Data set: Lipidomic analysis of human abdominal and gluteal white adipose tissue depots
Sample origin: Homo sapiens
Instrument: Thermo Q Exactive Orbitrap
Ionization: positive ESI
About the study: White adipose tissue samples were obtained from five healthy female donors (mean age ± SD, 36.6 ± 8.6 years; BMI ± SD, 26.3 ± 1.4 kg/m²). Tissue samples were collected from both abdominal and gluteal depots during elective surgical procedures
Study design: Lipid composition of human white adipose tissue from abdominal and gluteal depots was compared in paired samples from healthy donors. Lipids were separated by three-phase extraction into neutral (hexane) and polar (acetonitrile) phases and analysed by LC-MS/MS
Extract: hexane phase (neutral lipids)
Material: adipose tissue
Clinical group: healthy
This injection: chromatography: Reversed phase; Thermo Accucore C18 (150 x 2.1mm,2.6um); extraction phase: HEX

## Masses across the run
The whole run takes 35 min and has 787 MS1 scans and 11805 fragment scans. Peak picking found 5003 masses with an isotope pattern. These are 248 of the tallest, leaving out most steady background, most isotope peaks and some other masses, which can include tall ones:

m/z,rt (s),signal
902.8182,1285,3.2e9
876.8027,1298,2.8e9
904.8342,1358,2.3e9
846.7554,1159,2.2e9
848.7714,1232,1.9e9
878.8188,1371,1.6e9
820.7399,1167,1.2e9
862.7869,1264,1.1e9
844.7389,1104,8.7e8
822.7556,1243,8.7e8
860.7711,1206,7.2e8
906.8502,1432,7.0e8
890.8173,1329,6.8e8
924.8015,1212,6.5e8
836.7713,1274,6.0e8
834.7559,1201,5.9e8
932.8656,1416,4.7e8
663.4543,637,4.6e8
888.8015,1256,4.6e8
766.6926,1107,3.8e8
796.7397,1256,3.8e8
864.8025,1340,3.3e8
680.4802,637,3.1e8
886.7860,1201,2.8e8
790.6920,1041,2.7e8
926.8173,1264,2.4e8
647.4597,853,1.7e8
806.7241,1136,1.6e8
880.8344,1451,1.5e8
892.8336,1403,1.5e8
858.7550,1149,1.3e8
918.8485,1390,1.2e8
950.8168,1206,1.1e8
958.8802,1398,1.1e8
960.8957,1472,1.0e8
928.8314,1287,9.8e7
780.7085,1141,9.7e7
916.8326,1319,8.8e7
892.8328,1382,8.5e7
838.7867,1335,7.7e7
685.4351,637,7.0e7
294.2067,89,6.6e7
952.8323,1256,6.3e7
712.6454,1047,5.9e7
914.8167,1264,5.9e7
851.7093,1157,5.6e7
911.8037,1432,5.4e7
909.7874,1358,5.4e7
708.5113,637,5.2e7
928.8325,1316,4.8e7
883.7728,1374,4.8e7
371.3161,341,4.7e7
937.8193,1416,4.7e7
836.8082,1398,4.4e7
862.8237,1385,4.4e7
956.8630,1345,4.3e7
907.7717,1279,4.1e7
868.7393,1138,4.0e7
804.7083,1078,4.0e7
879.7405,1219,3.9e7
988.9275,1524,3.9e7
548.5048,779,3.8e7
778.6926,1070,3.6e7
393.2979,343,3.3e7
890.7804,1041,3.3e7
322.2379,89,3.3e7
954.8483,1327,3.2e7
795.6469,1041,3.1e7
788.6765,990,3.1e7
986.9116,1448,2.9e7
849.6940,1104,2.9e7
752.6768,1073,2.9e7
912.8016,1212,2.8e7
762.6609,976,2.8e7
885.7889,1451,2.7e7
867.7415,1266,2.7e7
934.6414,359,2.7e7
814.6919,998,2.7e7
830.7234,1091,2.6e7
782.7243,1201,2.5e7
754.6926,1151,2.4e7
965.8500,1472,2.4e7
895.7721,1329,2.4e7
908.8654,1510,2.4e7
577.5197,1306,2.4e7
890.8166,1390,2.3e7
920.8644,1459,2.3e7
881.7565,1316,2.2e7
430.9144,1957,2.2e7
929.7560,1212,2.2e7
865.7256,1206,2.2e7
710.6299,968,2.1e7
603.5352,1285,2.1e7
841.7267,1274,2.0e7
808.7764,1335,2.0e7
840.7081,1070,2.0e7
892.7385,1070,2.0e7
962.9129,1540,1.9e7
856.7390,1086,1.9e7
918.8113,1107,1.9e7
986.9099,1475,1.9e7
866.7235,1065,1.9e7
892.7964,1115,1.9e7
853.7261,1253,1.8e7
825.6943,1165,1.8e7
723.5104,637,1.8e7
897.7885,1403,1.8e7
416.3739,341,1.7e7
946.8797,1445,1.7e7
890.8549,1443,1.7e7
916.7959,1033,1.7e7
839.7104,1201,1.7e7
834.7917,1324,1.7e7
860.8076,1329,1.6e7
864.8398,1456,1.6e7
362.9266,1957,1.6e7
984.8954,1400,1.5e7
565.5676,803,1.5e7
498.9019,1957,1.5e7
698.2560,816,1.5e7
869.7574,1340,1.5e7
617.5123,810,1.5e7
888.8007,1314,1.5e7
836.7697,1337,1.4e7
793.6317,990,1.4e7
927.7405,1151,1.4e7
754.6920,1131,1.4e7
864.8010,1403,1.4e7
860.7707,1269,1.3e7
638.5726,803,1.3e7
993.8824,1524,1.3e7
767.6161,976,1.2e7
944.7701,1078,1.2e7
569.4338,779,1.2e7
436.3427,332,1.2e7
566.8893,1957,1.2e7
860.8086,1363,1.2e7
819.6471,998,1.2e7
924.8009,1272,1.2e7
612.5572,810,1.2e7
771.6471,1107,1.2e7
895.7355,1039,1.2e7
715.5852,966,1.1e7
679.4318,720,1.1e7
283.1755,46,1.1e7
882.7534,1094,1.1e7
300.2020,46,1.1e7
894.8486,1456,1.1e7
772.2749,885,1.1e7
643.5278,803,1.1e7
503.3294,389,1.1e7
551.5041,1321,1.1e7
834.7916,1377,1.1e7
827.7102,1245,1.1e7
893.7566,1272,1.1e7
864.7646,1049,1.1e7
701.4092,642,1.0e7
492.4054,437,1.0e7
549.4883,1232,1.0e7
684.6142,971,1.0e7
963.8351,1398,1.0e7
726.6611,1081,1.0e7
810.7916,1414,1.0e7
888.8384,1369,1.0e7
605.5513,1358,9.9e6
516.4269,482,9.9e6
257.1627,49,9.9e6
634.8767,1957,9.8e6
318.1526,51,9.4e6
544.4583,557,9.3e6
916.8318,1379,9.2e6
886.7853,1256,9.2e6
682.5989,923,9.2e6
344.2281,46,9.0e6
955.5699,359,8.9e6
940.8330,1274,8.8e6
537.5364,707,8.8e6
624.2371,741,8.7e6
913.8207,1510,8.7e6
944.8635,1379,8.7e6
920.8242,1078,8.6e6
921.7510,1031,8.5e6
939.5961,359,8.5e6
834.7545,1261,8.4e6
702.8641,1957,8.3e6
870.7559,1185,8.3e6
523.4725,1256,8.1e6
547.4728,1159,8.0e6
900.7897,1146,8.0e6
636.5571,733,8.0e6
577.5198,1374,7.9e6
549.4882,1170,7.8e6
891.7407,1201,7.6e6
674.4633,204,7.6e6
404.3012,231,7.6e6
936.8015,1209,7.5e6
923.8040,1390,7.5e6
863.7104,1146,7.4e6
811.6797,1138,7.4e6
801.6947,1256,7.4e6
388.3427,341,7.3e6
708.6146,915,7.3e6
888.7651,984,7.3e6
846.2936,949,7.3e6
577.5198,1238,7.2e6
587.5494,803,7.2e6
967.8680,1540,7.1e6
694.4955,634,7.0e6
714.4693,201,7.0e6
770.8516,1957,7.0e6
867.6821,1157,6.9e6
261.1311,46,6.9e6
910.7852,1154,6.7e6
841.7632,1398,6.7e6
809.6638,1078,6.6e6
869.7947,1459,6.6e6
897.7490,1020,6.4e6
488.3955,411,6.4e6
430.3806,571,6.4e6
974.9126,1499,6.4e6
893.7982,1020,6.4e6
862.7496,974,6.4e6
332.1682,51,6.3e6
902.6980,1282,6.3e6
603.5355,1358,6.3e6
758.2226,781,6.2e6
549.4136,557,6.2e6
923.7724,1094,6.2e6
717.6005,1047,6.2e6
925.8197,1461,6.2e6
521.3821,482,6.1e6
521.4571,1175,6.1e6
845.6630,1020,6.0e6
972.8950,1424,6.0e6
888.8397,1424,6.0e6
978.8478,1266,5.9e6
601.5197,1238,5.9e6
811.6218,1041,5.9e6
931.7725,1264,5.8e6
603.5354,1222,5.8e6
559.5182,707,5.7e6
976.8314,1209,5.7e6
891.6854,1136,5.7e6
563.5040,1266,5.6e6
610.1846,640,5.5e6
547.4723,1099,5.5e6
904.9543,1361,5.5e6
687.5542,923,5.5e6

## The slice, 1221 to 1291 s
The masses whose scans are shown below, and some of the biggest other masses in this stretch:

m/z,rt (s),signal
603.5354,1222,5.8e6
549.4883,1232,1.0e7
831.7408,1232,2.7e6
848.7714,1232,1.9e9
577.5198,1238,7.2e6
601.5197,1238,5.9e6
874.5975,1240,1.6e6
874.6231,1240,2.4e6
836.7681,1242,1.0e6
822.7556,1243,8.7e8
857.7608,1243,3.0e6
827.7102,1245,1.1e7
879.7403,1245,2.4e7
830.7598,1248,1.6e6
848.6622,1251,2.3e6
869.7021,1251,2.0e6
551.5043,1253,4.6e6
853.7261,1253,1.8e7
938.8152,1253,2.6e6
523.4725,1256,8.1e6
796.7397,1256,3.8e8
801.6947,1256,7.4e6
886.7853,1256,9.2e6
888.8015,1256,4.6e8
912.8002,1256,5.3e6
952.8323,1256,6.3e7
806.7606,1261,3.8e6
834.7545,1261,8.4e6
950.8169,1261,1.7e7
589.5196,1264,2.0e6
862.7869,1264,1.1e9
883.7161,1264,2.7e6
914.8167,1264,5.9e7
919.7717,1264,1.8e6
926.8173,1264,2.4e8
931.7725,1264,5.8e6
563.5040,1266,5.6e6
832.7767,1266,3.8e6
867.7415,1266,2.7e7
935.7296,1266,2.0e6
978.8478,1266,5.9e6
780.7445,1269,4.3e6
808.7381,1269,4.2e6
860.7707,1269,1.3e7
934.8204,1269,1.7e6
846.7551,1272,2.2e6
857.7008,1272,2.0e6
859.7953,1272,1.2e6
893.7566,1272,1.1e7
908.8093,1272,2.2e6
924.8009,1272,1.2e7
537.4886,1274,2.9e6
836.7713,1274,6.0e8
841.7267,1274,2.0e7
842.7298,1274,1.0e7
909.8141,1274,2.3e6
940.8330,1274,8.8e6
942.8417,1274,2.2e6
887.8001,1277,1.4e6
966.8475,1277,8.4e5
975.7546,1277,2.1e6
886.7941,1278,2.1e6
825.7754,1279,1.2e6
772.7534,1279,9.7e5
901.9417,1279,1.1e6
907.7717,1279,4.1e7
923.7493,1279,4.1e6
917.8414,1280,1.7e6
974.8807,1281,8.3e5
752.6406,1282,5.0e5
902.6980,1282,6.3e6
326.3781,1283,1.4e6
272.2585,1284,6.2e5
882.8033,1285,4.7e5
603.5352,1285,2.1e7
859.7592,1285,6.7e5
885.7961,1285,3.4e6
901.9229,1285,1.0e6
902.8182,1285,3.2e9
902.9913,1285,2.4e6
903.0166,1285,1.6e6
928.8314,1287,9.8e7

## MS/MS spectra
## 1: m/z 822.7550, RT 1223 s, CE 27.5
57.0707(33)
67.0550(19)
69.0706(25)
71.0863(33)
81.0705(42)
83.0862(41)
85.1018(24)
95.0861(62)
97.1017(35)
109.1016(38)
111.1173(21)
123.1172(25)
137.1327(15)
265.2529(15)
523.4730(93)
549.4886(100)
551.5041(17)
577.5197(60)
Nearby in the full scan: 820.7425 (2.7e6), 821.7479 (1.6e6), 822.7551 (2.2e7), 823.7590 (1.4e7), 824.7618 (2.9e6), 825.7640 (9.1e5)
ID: Level 3: TG 48:1 | C51H96O6 | [M+NH4]+.
Fragment ions:
m/z 57.0707 C4H9+
m/z 67.0550 C5H7+
m/z 69.0706 C5H9+
m/z 71.0863 C5H11+
m/z 81.0705 C6H9+
m/z 83.0862 C6H11+
m/z 85.1018 C6H13+
m/z 95.0861 C7H11+
m/z 97.1017 C7H13+
m/z 109.1016 C8H13+
m/z 111.1173 C8H15+
m/z 137.1327 C10H17+
m/z 265.2529 C18H33O+
m/z 523.4730 C33H63O4+
m/z 549.4886 C35H65O4+
m/z 551.5041 C35H67O4+
m/z 577.5197 C37H69O4+

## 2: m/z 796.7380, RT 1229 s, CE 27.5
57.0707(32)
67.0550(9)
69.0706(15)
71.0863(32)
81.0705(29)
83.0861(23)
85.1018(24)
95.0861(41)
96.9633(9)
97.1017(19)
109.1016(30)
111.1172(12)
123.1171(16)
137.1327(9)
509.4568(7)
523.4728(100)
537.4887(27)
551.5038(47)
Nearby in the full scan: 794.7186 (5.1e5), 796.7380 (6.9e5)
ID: triacylglycerol; TG 46:0; C49H94O6; [M+NH4]+.
Fragment ions:
m/z 57.0707 C4H9+
m/z 67.0550 C5H7+
m/z 69.0706 C5H9+
m/z 71.0863 C5H11+
m/z 81.0705 C6H9+
m/z 83.0861 C6H11+
m/z 85.1018 C6H13+
m/z 95.0861 C7H11+
m/z 97.1017 C7H13+
m/z 109.1016 C8H13+
m/z 111.1172 C8H15+
m/z 137.1327 C10H17+
m/z 509.4568 C32H61O4+
m/z 523.4728 C33H63O4+
m/z 537.4887 C34H65O4+
m/z 551.5038 C35H67O4+

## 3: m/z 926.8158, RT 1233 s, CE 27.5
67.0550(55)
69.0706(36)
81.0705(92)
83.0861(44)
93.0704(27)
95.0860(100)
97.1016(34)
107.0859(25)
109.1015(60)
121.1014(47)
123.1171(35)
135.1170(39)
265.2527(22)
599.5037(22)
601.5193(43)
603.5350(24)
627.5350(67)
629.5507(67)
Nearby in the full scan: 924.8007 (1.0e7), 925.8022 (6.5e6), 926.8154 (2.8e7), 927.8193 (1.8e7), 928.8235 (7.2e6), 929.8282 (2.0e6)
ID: [M+NH4]+ of TG 56:5, C59H104O6 (rule-based lipid annotation).
Fragment ions:
m/z 67.0550 C5H7+
m/z 69.0706 C5H9+
m/z 81.0705 C6H9+
m/z 83.0861 C6H11+
m/z 93.0704 C7H9+
m/z 95.0860 C7H11+
m/z 97.1016 C7H13+
m/z 107.0859 C8H11+
m/z 109.1015 C8H13+
m/z 599.5037 C39H67O4+
m/z 601.5193 C39H69O4+
m/z 603.5350 C39H71O4+
m/z 627.5350 C41H71O4+
m/z 629.5507 C41H73O4+

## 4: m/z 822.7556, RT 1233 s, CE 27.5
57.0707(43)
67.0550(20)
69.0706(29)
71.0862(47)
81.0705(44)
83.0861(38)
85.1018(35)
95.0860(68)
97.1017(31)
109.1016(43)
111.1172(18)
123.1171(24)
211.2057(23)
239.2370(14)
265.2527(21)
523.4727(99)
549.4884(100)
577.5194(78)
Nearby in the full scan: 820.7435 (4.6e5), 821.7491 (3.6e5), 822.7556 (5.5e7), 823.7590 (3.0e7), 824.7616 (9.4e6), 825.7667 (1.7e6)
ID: [M+NH4]+ of TG 48:1, C51H96O6 (rule-based lipid annotation).
Fragment ions:
m/z 57.0707 C4H9+
m/z 67.0550 C5H7+
m/z 69.0706 C5H9+
m/z 71.0862 C5H11+
m/z 81.0705 C6H9+
m/z 83.0861 C6H11+
m/z 85.1018 C6H13+
m/z 95.0860 C7H11+
m/z 97.1017 C7H13+
m/z 109.1016 C8H13+
m/z 111.1172 C8H15+
m/z 211.2057 C14H27O+
m/z 239.2370 C16H31O+
m/z 265.2527 C18H33O+
m/z 523.4727 C33H63O4+
m/z 549.4884 C35H65O4+
m/z 577.5194 C37H69O4+

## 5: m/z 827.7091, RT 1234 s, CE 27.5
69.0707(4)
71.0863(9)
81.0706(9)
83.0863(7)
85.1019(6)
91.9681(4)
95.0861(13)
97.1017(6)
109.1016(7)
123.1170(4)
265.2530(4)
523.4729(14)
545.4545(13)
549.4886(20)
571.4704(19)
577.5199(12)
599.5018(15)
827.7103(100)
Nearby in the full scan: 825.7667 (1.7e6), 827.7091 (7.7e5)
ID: Elutes with scan 1, and the two masses fit one molecule, C51H96O6, as [M+NH4]+ there and [M+Na]+ here. So this ion is probably C51H96NaO6+.
Fragment ions:
m/z 69.0707 C5H9+
m/z 71.0863 C5H11+
m/z 81.0706 C6H9+
m/z 83.0863 C6H11+
m/z 85.1019 C6H13+
m/z 95.0861 C7H11+
m/z 97.1017 C7H13+
m/z 109.1016 C8H13+
m/z 265.2530 C18H33O+
m/z 545.4545 C33H62NaO4+
m/z 571.4704 C35H64NaO4+
m/z 599.5018 C37H68NaO4+
m/z 827.7103 C51H96NaO6+ (precursor)

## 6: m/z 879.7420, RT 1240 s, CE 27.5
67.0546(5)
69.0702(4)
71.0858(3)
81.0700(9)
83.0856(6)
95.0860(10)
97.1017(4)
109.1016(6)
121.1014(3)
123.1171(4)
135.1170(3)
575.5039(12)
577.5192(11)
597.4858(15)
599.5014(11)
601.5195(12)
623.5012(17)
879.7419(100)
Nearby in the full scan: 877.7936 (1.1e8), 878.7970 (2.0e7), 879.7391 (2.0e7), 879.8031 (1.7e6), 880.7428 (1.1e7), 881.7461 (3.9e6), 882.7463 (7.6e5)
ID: Likely formula C55H100O6 ([M+Na]+, ion C55H100NaO6+). (p = 0.93).
Fragment ions:
m/z 67.0546 C5H7+
m/z 69.0702 C5H9+
m/z 71.0858 C5H11+
m/z 81.0700 C6H9+
m/z 83.0856 C6H11+
m/z 95.0860 C7H11+
m/z 97.1017 C7H13+
m/z 109.1016 C8H13+
m/z 597.4858 C37H66NaO4+
m/z 599.5014 C37H68NaO4+
m/z 623.5012 C39H68NaO4+
m/z 879.7419 C55H100NaO6+ (precursor)

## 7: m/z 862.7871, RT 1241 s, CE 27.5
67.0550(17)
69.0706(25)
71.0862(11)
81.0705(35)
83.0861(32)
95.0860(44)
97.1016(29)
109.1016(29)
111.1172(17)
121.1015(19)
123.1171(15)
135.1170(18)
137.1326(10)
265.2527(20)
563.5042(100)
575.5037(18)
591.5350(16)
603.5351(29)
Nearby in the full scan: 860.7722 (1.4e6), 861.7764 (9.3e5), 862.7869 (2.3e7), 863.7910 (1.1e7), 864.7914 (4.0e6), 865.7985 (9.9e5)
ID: Level 3: TG 51:2 | C54H100O6 | [M+NH4]+.
Fragment ions:
m/z 67.0550 C5H7+
m/z 69.0706 C5H9+
m/z 71.0862 C5H11+
m/z 81.0705 C6H9+
m/z 83.0861 C6H11+
m/z 95.0860 C7H11+
m/z 97.1016 C7H13+
m/z 109.1016 C8H13+
m/z 111.1172 C8H15+
m/z 137.1326 C10H17+
m/z 265.2527 C18H33O+
m/z 563.5042 C36H67O4+
m/z 575.5037 C37H67O4+
m/z 591.5350 C38H71O4+
m/z 603.5351 C39H71O4+

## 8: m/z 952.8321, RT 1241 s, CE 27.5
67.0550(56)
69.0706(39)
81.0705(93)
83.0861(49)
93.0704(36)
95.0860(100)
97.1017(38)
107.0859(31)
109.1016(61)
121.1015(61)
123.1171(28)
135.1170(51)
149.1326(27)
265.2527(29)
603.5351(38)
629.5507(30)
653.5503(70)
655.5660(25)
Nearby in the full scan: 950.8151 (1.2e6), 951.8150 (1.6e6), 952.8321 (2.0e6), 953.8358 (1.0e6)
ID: [M+NH4]+ of TG 58:6, C61H106O6 (rule-based lipid annotation).
Fragment ions:
m/z 67.0550 C5H7+
m/z 69.0706 C5H9+
m/z 81.0705 C6H9+
m/z 83.0861 C6H11+
m/z 93.0704 C7H9+
m/z 95.0860 C7H11+
m/z 97.1017 C7H13+
m/z 107.0859 C8H11+
m/z 109.1016 C8H13+
m/z 265.2527 C18H33O+
m/z 603.5351 C39H71O4+
m/z 629.5507 C41H73O4+

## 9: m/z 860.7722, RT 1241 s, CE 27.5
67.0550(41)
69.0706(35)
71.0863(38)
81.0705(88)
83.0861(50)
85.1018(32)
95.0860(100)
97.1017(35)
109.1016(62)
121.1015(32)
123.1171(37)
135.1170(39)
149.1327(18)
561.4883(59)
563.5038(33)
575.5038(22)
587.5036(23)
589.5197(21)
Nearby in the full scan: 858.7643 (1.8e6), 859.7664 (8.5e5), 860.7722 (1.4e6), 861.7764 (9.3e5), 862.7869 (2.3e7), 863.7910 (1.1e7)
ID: triacylglycerol; TG 51:3; C54H98O6; [M+NH4]+.
Fragment ions:
m/z 67.0550 C5H7+
m/z 69.0706 C5H9+
m/z 71.0863 C5H11+
m/z 81.0705 C6H9+
m/z 83.0861 C6H11+
m/z 85.1018 C6H13+
m/z 95.0860 C7H11+
m/z 97.1017 C7H13+
m/z 109.1016 C8H13+
m/z 561.4883 C36H65O4+
m/z 563.5038 C36H67O4+
m/z 575.5038 C37H67O4+
m/z 587.5036 C38H67O4+
m/z 589.5197 C38H69O4+

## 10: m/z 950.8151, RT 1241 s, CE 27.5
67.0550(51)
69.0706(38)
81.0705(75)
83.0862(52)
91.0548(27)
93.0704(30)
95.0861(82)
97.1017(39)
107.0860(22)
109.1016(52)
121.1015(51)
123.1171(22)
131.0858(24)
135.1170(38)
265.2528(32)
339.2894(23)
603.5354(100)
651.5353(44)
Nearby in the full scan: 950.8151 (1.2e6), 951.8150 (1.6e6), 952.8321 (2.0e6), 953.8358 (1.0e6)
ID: [M+NH4]+ of TG 58:7, C61H104O6 (rule-based lipid annotation).
Fragment ions:
m/z 67.0550 C5H7+
m/z 69.0706 C5H9+
m/z 81.0705 C6H9+
m/z 83.0862 C6H11+
m/z 91.0548 C7H7+
m/z 93.0704 C7H9+
m/z 95.0861 C7H11+
m/z 97.1017 C7H13+
m/z 107.0860 C8H11+
m/z 109.1016 C8H13+
m/z 131.0858 C10H11+
m/z 265.2528 C18H33O+
m/z 603.5354 C39H71O4+
m/z 651.5353 C43H71O4+

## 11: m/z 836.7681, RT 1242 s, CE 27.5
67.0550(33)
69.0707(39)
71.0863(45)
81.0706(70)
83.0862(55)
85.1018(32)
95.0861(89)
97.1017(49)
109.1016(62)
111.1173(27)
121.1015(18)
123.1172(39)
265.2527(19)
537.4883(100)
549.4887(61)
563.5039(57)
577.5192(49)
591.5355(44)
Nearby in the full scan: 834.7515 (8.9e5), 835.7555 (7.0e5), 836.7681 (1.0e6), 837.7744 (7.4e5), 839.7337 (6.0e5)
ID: triacylglycerol; TG 49:1; C52H98O6; [M+NH4]+.
Fragment ions:
m/z 67.0550 C5H7+
m/z 69.0707 C5H9+
m/z 71.0863 C5H11+
m/z 81.0706 C6H9+
m/z 83.0862 C6H11+
m/z 85.1018 C6H13+
m/z 95.0861 C7H11+
m/z 97.1017 C7H13+
m/z 109.1016 C8H13+
m/z 111.1173 C8H15+
m/z 265.2527 C18H33O+
m/z 537.4883 C34H65O4+
m/z 549.4887 C35H65O4+
m/z 563.5039 C36H67O4+
m/z 577.5192 C37H69O4+
m/z 591.5355 C38H71O4+

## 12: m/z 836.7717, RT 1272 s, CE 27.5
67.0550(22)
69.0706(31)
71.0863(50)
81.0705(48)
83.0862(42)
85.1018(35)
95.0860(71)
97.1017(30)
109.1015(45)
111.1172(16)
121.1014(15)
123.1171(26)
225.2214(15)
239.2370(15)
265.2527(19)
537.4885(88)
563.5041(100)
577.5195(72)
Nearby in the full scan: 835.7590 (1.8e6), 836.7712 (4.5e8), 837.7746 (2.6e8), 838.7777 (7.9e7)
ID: triacylglycerol; TG 49:1; C52H98O6; [M+NH4]+.
Fragment ions:
m/z 67.0550 C5H7+
m/z 69.0706 C5H9+
m/z 71.0863 C5H11+
m/z 81.0705 C6H9+
m/z 83.0862 C6H11+
m/z 85.1018 C6H13+
m/z 95.0860 C7H11+
m/z 97.1017 C7H13+
m/z 109.1015 C8H13+
m/z 111.1172 C8H15+
m/z 225.2214 C15H29O+
m/z 239.2370 C16H31O+
m/z 265.2527 C18H33O+
m/z 537.4885 C34H65O4+
m/z 563.5041 C36H67O4+
m/z 577.5195 C37H69O4+

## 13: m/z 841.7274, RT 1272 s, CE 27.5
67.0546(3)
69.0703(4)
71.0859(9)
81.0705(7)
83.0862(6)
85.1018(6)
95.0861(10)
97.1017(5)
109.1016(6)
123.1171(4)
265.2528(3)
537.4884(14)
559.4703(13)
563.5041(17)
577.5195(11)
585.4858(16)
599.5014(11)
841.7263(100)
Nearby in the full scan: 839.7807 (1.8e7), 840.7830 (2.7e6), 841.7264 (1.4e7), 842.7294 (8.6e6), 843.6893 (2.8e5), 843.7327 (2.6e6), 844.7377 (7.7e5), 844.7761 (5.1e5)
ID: Elutes with scan 12, and the two masses fit one molecule, C52H98O6, as [M+NH4]+ there and [M+Na]+ here. That would make the ion C52H98NaO6+.
Fragment ions:
m/z 67.0546 C5H7+
m/z 69.0703 C5H9+
m/z 71.0859 C5H11+
m/z 81.0705 C6H9+
m/z 83.0862 C6H11+
m/z 85.1018 C6H13+
m/z 95.0861 C7H11+
m/z 97.1017 C7H13+
m/z 109.1016 C8H13+
m/z 265.2528 C18H33O+
m/z 559.4703 C34H64NaO4+
m/z 585.4858 C36H66NaO4+
m/z 599.5014 C37H68NaO4+
m/z 841.7263 C52H98NaO6+ (precursor)

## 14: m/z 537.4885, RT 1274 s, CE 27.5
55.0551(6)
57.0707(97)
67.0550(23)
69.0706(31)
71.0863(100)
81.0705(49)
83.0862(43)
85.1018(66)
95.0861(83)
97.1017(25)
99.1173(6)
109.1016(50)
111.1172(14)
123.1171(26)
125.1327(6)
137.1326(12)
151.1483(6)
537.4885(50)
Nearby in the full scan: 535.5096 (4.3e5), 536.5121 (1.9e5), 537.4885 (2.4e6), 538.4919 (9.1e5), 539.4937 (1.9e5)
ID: Comes out with scan 12, which has this ion among its fragments, so it may be a piece formed before the scan. Without that clue: Ion formula C34H65O4+; adduct and structure open. (p = 1.00). Likely class: Glycerolipids.
Fragment ions:
m/z 55.0551 C4H7+
m/z 57.0707 C4H9+
m/z 67.0550 C5H7+
m/z 69.0706 C5H9+
m/z 71.0863 C5H11+
m/z 81.0705 C6H9+
m/z 83.0862 C6H11+
m/z 85.1018 C6H13+
m/z 95.0861 C7H11+
m/z 97.1017 C7H13+
m/z 99.1173 C7H15+
m/z 109.1016 C8H13+
m/z 111.1172 C8H15+
m/z 125.1327 C9H17+
m/z 137.1326 C10H17+
m/z 151.1483 C11H19+
m/z 537.4885 C34H65O4+ (precursor)

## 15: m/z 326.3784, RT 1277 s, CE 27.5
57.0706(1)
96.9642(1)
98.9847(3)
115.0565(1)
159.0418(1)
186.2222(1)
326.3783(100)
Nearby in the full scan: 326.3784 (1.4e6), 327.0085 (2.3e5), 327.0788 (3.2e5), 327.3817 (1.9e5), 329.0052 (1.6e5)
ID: Best ion formula, uncertain: C22H48N+.

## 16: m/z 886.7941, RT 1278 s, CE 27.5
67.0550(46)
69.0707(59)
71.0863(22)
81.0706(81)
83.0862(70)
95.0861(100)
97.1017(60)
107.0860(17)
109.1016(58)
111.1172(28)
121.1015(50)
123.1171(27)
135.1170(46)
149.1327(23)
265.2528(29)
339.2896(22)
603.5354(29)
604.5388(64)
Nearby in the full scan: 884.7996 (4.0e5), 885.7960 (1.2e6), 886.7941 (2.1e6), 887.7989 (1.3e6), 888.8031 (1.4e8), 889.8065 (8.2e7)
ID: Best ion formula, uncertain: C57H105O6+.

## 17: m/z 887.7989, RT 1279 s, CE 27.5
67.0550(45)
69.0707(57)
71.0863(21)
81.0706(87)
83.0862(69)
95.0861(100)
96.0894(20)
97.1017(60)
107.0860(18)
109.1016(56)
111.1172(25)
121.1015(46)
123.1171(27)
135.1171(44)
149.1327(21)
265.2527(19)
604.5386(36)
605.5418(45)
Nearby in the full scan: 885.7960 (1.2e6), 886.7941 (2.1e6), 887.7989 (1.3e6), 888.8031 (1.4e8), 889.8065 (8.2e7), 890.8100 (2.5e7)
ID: Best ion formula, uncertain: C57H105O6+.

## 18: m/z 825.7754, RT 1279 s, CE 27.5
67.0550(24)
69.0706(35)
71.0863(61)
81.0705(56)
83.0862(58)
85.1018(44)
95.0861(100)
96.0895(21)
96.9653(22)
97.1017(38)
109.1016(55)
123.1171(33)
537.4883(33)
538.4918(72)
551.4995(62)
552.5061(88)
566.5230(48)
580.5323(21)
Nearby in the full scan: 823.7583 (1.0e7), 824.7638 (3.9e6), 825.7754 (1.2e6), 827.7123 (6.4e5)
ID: Low-mass fragments fit 109.1016 C8H13+, 97.1017 C7H13+, 95.0861 C7H11+, 85.1018 C6H13+, 83.0862 C6H11+, 81.0705 C6H9+, 71.0863 C5H11+, 69.0706 C5H9+, 67.0550 C5H7+.

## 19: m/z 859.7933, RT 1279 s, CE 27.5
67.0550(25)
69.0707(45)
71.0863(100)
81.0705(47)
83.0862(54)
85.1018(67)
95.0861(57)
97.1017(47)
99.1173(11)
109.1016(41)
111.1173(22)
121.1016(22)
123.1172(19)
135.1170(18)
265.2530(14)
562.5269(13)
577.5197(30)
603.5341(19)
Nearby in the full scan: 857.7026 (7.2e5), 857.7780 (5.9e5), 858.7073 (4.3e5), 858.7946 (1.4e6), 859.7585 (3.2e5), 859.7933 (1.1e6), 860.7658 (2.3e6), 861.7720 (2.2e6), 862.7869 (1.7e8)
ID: Low-mass fragments fit 111.1173 C8H15+, 109.1016 C8H13+, 99.1173 C7H15+, 97.1017 C7H13+, 95.0861 C7H11+, 85.1018 C6H13+, 83.0862 C6H11+, 81.0705 C6H9+, 71.0863 C5H11+, 69.0707 C5H9+, 67.0550 C5H7+.

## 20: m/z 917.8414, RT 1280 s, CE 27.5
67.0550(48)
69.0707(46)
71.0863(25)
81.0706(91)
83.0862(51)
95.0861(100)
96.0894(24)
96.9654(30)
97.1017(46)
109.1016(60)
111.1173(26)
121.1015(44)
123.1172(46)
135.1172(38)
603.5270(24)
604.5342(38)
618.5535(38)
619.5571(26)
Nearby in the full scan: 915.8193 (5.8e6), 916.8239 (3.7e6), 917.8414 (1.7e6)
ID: Low-mass fragments fit 111.1173 C8H15+, 109.1016 C8H13+, 97.1017 C7H13+, 95.0861 C7H11+, 83.0862 C6H11+, 81.0706 C6H9+, 71.0863 C5H11+, 69.0707 C5H9+, 67.0550 C5H7+.

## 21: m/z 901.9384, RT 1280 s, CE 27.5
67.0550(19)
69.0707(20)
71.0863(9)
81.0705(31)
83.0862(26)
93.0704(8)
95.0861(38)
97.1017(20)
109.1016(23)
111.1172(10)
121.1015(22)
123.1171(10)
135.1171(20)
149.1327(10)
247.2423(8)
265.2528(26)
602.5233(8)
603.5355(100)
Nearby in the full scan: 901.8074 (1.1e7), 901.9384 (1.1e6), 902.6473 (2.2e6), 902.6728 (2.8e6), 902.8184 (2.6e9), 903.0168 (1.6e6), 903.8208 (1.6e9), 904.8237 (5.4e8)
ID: Low-mass fragments fit 111.1172 C8H15+, 109.1016 C8H13+, 97.1017 C7H13+, 95.0861 C7H11+, 93.0704 C7H9+, 83.0862 C6H11+, 81.0705 C6H9+, 71.0863 C5H11+, 69.0707 C5H9+, 67.0550 C5H7+. The spectrum may be mixed.

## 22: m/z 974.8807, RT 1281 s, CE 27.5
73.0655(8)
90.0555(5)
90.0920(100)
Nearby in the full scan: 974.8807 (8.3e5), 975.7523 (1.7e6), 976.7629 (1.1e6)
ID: Low-mass fragments fit 90.0920 C4H12NO+, 90.0555 C3H8NO2+, 73.0655 C4H9O+.

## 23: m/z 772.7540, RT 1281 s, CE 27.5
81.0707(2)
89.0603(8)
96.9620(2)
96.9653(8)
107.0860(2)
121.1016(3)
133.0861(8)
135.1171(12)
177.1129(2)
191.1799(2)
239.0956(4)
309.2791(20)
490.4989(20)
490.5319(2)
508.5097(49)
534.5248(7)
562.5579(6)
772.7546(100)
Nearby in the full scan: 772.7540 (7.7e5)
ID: Low-mass fragments fit 133.0861 C6H13O3+, 89.0603 C4H9O2+. Often a marker: 133.0861 (polyethylene glycol unit), 89.0603 (polyethylene glycol unit); isomers are possible.

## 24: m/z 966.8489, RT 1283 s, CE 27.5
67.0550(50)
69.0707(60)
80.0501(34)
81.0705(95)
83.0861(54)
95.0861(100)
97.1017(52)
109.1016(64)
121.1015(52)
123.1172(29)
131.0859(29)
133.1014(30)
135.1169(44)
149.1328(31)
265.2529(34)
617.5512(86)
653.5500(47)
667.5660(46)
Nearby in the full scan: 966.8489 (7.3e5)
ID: Ion formula C62H112NO6+; adduct and structure open. (p = 0.99). Likely class: Glycerolipids.
Fragment ions:
m/z 67.0550 C5H7+
m/z 69.0707 C5H9+
m/z 81.0705 C6H9+
m/z 83.0861 C6H11+
m/z 95.0861 C7H11+
m/z 97.1017 C7H13+
m/z 109.1016 C8H13+
m/z 131.0859 C10H11+
m/z 133.1014 C10H13+
m/z 265.2529 C18H33O+
m/z 617.5512 C40H73O4+

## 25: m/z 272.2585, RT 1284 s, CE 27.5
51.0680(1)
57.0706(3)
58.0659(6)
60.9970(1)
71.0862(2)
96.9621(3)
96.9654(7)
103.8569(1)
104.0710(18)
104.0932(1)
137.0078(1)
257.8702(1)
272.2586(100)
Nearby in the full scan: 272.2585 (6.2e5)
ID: [M+H]+ of C16H33NO2; a weak lead is 2-(Dodecyldimethylammonio)acetate, CCCCCCCCCCCC[N+](C)(C)CC(=O)[O-] or something close to it. A better scan would help confirm this. (p = 0.68).
Fragment ions:
m/z 57.0706 C4H9+
m/z 58.0659 C3H8N+
m/z 71.0862 C5H11+
m/z 104.0710 C4H10NO2+
m/z 272.2586 C16H34NO2+ (precursor)

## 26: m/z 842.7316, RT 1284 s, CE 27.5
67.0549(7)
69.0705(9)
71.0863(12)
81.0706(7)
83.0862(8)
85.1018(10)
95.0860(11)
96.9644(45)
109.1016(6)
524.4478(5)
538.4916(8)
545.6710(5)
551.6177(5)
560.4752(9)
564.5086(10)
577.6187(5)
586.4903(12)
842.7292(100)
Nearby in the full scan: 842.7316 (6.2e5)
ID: Best ion formula, uncertain: C52H98NaO6+. The selected precursor is its M+1 isotope peak.

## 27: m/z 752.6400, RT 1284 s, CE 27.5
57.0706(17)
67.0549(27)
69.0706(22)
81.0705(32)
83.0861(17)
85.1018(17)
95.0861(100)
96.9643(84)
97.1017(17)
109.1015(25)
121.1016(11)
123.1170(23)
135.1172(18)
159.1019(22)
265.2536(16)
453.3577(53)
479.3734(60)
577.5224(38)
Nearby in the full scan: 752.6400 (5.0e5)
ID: Best ion formula, uncertain: C45H86NO7+.
Fragment ions:
m/z 57.0706 C4H9+
m/z 67.0549 C5H7+
m/z 69.0706 C5H9+
m/z 81.0705 C6H9+
m/z 83.0861 C6H11+
m/z 85.1018 C6H13+
m/z 95.0861 C7H11+
m/z 97.1017 C7H13+
m/z 109.1015 C8H13+
m/z 159.1019 C8H15O3+
m/z 265.2536 C18H33O+
m/z 453.3577 C27H49O5+
m/z 479.3734 C29H51O5+
m/z 577.5224 C37H69O4+

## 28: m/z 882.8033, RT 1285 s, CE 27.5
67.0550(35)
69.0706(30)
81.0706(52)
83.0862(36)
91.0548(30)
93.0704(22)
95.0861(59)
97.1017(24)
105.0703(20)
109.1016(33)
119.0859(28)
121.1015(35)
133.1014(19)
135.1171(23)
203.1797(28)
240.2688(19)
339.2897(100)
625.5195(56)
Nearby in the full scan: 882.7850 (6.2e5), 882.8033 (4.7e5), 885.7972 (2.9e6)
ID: Low-mass fragments fit 133.1014 C10H13+, 119.0859 C9H11+, 109.1016 C8H13+, 105.0703 C8H9+, 97.1017 C7H13+, 95.0861 C7H11+, 93.0704 C7H9+, 91.0548 C7H7+, 83.0862 C6H11+, 81.0706 C6H9+, 69.0706 C5H9+, 67.0550 C5H7+. Often a marker: 91.0548 (benzyl or tropylium); isomers are possible. The spectrum may be mixed.

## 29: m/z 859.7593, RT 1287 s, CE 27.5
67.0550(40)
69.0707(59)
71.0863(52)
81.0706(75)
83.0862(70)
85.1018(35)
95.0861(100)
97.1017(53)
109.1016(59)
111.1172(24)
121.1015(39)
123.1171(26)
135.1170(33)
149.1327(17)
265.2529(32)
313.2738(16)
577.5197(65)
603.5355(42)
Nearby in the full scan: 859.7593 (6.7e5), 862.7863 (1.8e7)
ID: Low-mass fragments fit 111.1172 C8H15+, 109.1016 C8H13+, 97.1017 C7H13+, 95.0861 C7H11+, 85.1018 C6H13+, 83.0862 C6H11+, 81.0706 C6H9+, 71.0863 C5H11+, 69.0707 C5H9+, 67.0550 C5H7+.

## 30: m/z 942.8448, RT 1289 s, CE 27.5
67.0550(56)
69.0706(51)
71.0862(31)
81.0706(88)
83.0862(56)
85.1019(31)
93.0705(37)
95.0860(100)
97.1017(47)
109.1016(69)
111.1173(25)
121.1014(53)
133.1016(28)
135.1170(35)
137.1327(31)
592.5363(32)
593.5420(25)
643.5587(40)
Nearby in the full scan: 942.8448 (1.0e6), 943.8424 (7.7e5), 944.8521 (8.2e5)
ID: Best ion formula, uncertain: C60H112NO6+. (p = 0.80).
Fragment ions:
m/z 67.0550 C5H7+
m/z 69.0706 C5H9+
m/z 71.0862 C5H11+
m/z 81.0706 C6H9+
m/z 83.0862 C6H11+
m/z 85.1019 C6H13+
m/z 93.0705 C7H9+
m/z 95.0860 C7H11+
m/z 97.1017 C7H13+
m/z 109.1016 C8H13+
m/z 111.1173 C8H15+
m/z 133.1016 C10H13+
m/z 137.1327 C10H17+

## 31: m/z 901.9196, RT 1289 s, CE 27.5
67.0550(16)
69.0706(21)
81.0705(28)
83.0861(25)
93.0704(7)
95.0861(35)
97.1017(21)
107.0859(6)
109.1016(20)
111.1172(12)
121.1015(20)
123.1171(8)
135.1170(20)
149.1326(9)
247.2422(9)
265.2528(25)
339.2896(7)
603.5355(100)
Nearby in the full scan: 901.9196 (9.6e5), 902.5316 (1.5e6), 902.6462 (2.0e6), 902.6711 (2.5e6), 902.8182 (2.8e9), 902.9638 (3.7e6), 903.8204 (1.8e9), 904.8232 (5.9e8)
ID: Low-mass fragments fit 111.1172 C8H15+, 109.1016 C8H13+, 107.0859 C8H11+, 97.1017 C7H13+, 95.0861 C7H11+, 93.0704 C7H9+, 83.0861 C6H11+, 81.0705 C6H9+, 69.0706 C5H9+, 67.0550 C5H7+. The spectrum may be mixed.

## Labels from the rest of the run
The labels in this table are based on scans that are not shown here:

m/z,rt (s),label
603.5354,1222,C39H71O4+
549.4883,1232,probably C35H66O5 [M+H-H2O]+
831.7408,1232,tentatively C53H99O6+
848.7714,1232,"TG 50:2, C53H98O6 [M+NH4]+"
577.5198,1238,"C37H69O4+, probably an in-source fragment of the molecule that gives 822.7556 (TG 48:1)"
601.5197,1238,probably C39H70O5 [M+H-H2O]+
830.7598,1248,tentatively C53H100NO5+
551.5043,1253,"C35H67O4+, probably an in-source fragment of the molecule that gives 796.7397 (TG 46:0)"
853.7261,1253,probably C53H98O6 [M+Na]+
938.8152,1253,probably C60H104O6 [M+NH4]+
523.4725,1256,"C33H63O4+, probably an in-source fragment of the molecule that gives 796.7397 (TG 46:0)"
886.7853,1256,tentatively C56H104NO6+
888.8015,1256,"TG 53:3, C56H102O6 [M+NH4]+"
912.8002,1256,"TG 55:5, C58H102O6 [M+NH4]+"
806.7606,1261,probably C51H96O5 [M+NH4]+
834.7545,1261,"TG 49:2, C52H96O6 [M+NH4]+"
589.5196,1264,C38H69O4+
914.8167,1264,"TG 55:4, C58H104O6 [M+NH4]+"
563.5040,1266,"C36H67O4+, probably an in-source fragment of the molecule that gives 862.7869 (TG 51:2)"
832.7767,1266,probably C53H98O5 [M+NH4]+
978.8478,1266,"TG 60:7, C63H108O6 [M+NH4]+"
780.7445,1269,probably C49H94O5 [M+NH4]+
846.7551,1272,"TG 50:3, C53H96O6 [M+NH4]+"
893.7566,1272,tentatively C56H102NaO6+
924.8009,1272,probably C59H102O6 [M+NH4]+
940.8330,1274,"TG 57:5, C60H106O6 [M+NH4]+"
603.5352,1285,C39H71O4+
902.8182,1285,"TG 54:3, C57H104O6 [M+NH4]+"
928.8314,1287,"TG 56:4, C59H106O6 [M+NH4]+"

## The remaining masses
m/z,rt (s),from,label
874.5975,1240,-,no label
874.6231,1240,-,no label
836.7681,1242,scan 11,"TG 49:1, C52H98O6 [M+NH4]+"
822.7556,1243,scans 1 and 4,"TG 48:1, C51H96O6 [M+NH4]+"
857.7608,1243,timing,probably [M+H]+ of the molecule that gives 879.7403 (C55H100O6)
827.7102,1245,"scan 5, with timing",probably [M+Na]+ of the molecule that gives 822.7556 (TG 48:1)
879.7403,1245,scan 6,probably C55H100O6 [M+Na]+
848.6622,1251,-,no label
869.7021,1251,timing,probably [M+K]+ of the molecule that gives 853.7261 (C53H98O6)
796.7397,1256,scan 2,"TG 46:0, C49H94O6 [M+NH4]+"
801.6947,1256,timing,probably [M+Na]+ of the molecule that gives 796.7397 (TG 46:0)
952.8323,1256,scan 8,"TG 58:6, C61H106O6 [M+NH4]+"
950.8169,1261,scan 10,"TG 58:7, C61H104O6 [M+NH4]+"
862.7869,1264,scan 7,"TG 51:2, C54H100O6 [M+NH4]+"
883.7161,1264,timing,probably [M+K]+ of the molecule that gives 862.7869 (TG 51:2)
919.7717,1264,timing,probably [M+Na]+ of the molecule that gives 914.8167 (TG 55:4)
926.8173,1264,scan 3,"TG 56:5, C59H104O6 [M+NH4]+"
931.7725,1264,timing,probably [M+Na]+ of the molecule that gives 926.8173 (TG 56:5)
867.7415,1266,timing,probably [M+Na]+ of the molecule that gives 862.7869 (TG 51:2)
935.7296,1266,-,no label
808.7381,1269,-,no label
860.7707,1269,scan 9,"TG 51:3, C54H98O6 [M+NH4]+"
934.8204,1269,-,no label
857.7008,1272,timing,probably [M+K]+ of the molecule that gives 836.7713 (TG 49:1)
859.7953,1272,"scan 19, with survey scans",probably an isotope peak of 858.7930
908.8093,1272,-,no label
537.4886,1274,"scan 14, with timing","C34H65O4+, probably an in-source fragment of the molecule that gives 836.7713 (TG 49:1)"
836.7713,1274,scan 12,"TG 49:1, C52H98O6 [M+NH4]+"
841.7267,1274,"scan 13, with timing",probably [M+Na]+ of the molecule that gives 836.7713 (TG 49:1)
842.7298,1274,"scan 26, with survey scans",probably an isotope peak of 841.7267
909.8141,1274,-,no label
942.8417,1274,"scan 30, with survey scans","probably an isotope peak of 940.8330, and not the ion that its scan alone suggests"
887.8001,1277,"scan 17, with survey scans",probably an isotope peak of 885.7961
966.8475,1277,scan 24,C62H112NO6+
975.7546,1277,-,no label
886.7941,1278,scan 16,perhaps an isotope peak of C57H105O6+
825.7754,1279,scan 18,no label
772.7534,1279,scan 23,no label
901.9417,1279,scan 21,no label
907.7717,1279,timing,probably [M+Na]+ of the molecule that gives 902.8182 (TG 54:3)
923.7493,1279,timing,probably [M+K]+ of the molecule that gives 902.8182 (TG 54:3)
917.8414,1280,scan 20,no label
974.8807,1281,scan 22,no label
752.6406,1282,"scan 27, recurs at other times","tentatively C45H86NO7+ (perhaps background, or a peak's tail)"
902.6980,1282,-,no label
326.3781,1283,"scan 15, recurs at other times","tentatively C22H48N+ (perhaps background, or a peak's tail)"
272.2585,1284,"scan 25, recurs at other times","tentatively 2-(Dodecyldimethylammonio)acetate or an isomer, C16H33NO2 [M+H]+, usually a lab contaminant (perhaps background, or a peak's tail)"
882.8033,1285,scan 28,no label
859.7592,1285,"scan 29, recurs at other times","no label (perhaps background, or a peak's tail)"
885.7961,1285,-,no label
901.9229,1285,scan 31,no label
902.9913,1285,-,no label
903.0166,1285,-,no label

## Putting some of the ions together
- At 1243 s, 3 masses probably come from one molecule, TG 48:1 (C51H96O6): 822.7556 [M+NH4]+, 827.7102 [M+Na]+ and 577.5198 fragment.
- At 1245 s, 2 masses probably come from one molecule, C55H100O6: 879.7403 [M+Na]+ and 857.7608 [M+H]+.
- At 1253 s, 2 masses probably come from one molecule, C53H98O6: 853.7261 [M+Na]+ and 869.7021 [M+K]+.
- At 1256 s, 4 masses probably come from one molecule, TG 46:0 (C49H94O6): 796.7397 [M+NH4]+, 801.6947 [M+Na]+, 523.4725 fragment and 551.5043 fragment.
- At 1264 s, 4 masses probably come from one molecule, TG 51:2 (C54H100O6): 862.7869 [M+NH4]+, 867.7415 [M+Na]+, 883.7161 [M+K]+ and 563.5040 fragment.
- At 1264 s, 2 masses probably come from one molecule, TG 56:5 (C59H104O6): 926.8173 [M+NH4]+ and 931.7725 [M+Na]+.
- At 1264 s, 2 masses probably come from one molecule, TG 55:4 (C58H104O6): 914.8167 [M+NH4]+ and 919.7717 [M+Na]+.
- At 1274 s, 4 masses probably come from one molecule, TG 49:1 (C52H98O6): 836.7713 [M+NH4]+, 841.7267 [M+Na]+, 857.7008 [M+K]+ and 537.4886 fragment.
- At 1285 s, 3 masses probably come from one molecule, TG 54:3 (C57H104O6): 902.8182 [M+NH4]+, 907.7717 [M+Na]+ and 923.7493 [M+K]+.